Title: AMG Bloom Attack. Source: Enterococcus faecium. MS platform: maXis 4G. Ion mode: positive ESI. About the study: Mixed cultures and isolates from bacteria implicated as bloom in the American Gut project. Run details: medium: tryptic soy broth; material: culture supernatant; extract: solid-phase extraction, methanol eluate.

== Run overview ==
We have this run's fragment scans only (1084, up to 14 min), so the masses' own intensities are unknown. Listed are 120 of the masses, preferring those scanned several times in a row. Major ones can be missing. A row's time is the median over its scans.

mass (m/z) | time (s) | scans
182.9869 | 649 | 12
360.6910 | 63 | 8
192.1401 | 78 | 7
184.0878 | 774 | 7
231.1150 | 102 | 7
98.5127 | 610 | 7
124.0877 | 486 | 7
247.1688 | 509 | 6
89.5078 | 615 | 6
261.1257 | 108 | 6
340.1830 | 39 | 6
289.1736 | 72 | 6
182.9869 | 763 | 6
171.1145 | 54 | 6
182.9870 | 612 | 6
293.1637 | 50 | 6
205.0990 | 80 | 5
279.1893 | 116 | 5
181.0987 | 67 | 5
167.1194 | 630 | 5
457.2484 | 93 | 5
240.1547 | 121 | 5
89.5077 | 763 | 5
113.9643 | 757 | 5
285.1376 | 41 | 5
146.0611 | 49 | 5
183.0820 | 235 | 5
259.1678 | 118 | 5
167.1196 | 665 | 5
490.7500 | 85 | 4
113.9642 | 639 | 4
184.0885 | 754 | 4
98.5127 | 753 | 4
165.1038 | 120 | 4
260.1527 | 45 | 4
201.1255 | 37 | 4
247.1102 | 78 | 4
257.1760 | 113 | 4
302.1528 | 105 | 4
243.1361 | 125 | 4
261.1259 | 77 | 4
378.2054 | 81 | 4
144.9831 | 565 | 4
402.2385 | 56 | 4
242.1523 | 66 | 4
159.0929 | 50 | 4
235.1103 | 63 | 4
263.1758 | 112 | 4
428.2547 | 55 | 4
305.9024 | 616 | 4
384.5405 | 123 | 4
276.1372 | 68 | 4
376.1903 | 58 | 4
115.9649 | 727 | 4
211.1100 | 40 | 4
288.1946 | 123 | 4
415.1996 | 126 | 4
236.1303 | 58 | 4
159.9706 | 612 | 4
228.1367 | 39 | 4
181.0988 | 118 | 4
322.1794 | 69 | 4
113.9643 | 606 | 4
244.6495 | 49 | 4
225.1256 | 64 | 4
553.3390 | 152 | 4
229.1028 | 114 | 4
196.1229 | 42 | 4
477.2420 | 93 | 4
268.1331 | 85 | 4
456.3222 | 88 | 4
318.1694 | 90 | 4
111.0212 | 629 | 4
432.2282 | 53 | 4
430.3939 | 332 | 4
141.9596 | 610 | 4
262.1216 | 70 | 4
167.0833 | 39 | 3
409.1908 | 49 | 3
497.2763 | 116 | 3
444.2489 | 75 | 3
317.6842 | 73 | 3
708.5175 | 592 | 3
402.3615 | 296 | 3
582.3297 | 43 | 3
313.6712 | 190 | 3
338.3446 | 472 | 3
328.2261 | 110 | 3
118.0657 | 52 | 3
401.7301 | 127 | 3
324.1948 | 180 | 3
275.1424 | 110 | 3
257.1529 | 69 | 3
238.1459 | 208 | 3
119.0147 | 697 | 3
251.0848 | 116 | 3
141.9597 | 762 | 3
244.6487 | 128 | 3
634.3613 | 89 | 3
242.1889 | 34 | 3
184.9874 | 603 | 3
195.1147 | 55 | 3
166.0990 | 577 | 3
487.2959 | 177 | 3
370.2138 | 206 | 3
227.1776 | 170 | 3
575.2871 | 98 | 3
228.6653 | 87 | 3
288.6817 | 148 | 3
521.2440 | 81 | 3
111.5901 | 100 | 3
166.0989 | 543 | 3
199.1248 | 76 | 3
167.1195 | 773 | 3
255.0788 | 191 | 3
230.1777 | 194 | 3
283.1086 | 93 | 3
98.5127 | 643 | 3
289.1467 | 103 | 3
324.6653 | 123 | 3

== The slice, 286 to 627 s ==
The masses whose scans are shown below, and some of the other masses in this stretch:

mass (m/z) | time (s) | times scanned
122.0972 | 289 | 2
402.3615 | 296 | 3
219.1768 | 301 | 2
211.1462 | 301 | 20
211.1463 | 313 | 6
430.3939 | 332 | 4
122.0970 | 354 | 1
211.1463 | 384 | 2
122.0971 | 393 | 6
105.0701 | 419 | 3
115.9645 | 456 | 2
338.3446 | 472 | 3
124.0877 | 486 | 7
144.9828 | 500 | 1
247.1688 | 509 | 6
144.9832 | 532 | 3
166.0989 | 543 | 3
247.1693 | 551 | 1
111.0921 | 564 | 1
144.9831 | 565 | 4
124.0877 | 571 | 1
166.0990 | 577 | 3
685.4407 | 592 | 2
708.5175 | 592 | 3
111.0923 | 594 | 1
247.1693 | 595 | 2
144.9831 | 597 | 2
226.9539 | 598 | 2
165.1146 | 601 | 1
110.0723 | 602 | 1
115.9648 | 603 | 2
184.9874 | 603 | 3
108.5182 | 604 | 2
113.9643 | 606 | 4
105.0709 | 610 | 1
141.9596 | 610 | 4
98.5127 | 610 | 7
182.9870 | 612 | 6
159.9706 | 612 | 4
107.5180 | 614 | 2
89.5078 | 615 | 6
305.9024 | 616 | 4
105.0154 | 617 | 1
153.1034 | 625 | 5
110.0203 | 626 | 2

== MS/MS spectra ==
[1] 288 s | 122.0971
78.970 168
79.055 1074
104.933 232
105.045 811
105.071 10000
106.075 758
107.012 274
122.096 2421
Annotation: The ion is C8H12N+. Estimated probability 1.00. Class: Benzene and substituted derivatives.
Peaks:
  122.096 precursor
  105.071 C8H9+ (loss of NH3)
  79.055 C6H7+ (loss of C2H5N)

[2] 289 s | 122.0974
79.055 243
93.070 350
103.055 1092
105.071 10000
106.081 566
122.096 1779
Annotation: The ion is C8H12N+. Estimated probability 1.00.
Peaks:
  122.096 precursor
  105.071 C8H9+ (loss of NH3)

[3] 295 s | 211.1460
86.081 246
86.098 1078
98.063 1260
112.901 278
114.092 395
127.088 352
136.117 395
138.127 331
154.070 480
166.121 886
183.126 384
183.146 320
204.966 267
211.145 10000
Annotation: Best ion formula, uncertain: C11H19N2O2+.

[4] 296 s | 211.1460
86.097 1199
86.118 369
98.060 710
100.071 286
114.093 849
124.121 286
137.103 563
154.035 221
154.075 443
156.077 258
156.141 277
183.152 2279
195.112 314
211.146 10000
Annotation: Low-mass fragments fit 114.093 C6H12NO+, 86.097 C5H12N+. Commonly read as 86.097 (leucine or isoleucine immonium), though other structures fit.

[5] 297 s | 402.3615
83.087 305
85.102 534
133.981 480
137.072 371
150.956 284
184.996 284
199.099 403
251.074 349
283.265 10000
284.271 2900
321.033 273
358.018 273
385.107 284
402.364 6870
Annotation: Low-mass fragments fit 85.102 C6H13+. Tentative formulas, best first: C23H48NO4+, score 0.31.

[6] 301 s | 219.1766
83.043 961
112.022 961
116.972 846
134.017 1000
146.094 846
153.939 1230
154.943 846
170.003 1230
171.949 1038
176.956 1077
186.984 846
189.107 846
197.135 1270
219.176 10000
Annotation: Best ion formula, uncertain: C15H23O+. A better scan would help confirm this.

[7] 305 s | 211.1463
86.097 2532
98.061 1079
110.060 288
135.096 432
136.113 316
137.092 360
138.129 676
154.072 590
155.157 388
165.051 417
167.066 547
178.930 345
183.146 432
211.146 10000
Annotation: Losses from the precursor: C2H5NO2 to 136.113. Low-mass fragments fit 138.129 C9H16N+, 136.113 C9H14N+, 98.061 C5H8NO+, 86.097 C5H12N+. Commonly read as 86.097 (leucine or isoleucine immonium), though other structures fit. Tentative formulas, best first: C11H19N2O2+, score 0.14.

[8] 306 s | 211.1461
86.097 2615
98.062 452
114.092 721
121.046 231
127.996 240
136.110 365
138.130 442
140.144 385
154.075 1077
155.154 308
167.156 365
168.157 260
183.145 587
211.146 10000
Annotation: [M+H]+ of C11H18N2O2; a weak lead is Cyclo(proline-leucine), CC(C)CC1NC(=O)C2CCCN2C1=O or something close to it. Estimated probability 0.58. Class: Carboxylic acids and derivatives.
Peaks:
  211.146 precursor
  155.154 C9H19N2+ (loss of C2O2)
  140.144 C9H18N+ (loss of C2HNO2)
  136.110 C9H14N+ (loss of C2H5NO2)
  114.092 C6H12NO+ (loss of C5H7NO)
  86.097 C5H12N+ (loss of C6H7NO2)

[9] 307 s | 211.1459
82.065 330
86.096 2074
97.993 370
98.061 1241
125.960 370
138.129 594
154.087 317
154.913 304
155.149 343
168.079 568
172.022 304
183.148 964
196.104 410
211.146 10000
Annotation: Best ion formula, uncertain: C11H19N2O2+. Estimated probability 0.76. Class: Carboxylic acids and derivatives.
Peaks:
  211.146 precursor
  183.148 C10H19N2O+ (loss of CO)
  154.087 C8H12NO2+ (loss of C3H7N)
  98.061 C5H8NO+ (loss of C6H11NO)
  86.096 C5H12N+ (loss of C6H7NO2)
  82.065 C5H8N+ (loss of C6H11NO2)
Chance of each structure for C11H18N2O2 [M+H]+:
  Cyclo(proline-leucine), CC(C)CC1NC(=O)C2CCCN2C1=O (13%)
  other (87%)

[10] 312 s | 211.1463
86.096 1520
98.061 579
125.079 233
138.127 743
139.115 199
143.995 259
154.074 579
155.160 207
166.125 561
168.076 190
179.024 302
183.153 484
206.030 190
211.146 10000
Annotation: [M+H]+ of C11H18N2O2; a weak lead is Cyclo(proline-leucine), CC(C)CC1NC(=O)C2CCCN2C1=O or something close to it. Estimated probability 0.60. Class: Carboxylic acids and derivatives.
Peaks:
  211.146 precursor
  138.127 C9H16N+ (loss of C2H3NO2)
  98.061 C5H8NO+ (loss of C6H11NO)
  86.096 C5H12N+ (loss of C6H7NO2)
Chance of each structure for C11H18N2O2 [M+H]+:
  Cyclo(proline-leucine), CC(C)CC1NC(=O)C2CCCN2C1=O (39%)
  CCCCC1NC(=O)C2CCCN2C1=O (8%)
  other (53%)

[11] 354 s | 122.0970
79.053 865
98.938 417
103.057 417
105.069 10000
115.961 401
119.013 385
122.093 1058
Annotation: The ion is C8H12N+. Estimated probability 1.00. Class: Benzene and substituted derivatives.
Peaks:
  105.069 C8H9+ (loss of NH3)
  79.053 C6H7+ (loss of C2H5N)

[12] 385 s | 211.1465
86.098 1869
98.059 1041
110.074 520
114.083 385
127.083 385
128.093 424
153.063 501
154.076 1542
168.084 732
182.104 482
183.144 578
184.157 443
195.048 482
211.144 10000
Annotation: The ion is C11H19N2O2+. A better scan would help confirm this.

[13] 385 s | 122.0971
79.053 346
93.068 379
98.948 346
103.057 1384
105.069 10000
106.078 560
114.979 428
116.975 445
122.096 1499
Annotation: The ion is C8H12N+. Estimated probability 1.00. Class: Benzene and substituted derivatives.
Peaks:
  122.096 precursor
  105.069 C8H9+ (loss of NH3)

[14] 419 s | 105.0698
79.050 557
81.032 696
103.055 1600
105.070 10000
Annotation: The ion is C8H9+. A better scan would help confirm this.

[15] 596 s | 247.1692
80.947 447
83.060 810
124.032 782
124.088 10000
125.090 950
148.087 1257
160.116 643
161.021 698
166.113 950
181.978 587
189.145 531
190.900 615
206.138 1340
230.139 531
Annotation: Best ion formula, uncertain: C12H19N6+. A better scan would help confirm this. Estimated probability 0.86.
Peaks:
  230.139 C12H16N5+ (loss of NH3)
  206.138 C10H16N5+ (loss of C2H3N)
  148.087 C8H10N3+ (loss of C4H9N3)
  124.088 C6H10N3+ (loss of C6H9N3)
  83.060 C4H7N2+ (loss of C8H12N4)

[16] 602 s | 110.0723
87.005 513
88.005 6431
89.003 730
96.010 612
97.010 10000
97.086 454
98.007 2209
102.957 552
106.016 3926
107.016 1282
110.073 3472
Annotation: The ion is C5H8N3+. A better scan would help confirm this. Much of the strong signal is not assigned to this ion.

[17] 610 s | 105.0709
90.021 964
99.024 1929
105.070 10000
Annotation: Best ion formula, uncertain: C8H9+. A better scan would help confirm this.

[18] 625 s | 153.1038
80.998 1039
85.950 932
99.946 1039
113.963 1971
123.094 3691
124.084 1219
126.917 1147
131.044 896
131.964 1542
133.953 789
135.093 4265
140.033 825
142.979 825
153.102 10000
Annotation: Best ion formula, uncertain: C8H13N2O+. A better scan would help confirm this.

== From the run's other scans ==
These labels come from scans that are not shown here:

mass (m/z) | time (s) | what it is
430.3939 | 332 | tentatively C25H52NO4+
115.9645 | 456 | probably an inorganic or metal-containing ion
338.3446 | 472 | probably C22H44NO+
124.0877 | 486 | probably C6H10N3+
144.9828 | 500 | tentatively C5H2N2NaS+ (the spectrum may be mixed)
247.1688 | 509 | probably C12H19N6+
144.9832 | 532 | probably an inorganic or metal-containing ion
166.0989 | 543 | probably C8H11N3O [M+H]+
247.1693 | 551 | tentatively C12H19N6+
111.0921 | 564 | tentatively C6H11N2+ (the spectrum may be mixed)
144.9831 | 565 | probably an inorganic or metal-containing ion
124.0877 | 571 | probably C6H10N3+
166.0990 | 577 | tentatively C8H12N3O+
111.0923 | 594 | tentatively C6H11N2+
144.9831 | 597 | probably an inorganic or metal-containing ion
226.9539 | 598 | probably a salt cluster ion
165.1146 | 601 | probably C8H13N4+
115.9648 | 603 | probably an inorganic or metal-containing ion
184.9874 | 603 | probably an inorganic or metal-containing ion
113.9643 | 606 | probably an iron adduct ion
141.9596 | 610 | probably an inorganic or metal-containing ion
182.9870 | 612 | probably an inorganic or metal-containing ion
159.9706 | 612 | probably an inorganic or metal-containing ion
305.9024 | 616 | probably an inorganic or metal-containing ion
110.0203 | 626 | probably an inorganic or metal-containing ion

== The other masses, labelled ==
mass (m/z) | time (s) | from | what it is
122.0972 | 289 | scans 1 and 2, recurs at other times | C8H12N+ (perhaps background, or a peak's tail)
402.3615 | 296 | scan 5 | unknown
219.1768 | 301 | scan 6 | tentatively C15H23O+
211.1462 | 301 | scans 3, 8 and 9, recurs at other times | tentatively Cyclo(proline-leucine) or an isomer, C11H18N2O2 [M+H]+ (perhaps background, or a peak's tail)
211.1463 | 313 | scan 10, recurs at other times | tentatively Cyclo(proline-leucine) or an isomer, C11H18N2O2 [M+H]+ (perhaps background, or a peak's tail)
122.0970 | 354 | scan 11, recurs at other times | C8H12N+ (perhaps background, or a peak's tail)
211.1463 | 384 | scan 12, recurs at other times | probably C11H19N2O2+ (perhaps background, or a peak's tail)
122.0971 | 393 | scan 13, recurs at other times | C8H12N+ (perhaps background, or a peak's tail)
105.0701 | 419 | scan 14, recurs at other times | probably C8H9+ (perhaps background, or a peak's tail)
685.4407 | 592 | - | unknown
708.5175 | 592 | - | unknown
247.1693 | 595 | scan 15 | tentatively C12H19N6+
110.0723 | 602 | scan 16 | probably C5H8N3+ (the spectrum may be mixed)
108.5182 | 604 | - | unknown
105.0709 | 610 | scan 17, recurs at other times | tentatively C8H9+ (perhaps background, or a peak's tail)
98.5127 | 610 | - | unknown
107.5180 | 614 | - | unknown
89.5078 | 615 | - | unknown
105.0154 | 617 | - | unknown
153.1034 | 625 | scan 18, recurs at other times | tentatively C8H13N2O+ (perhaps background, or a peak's tail)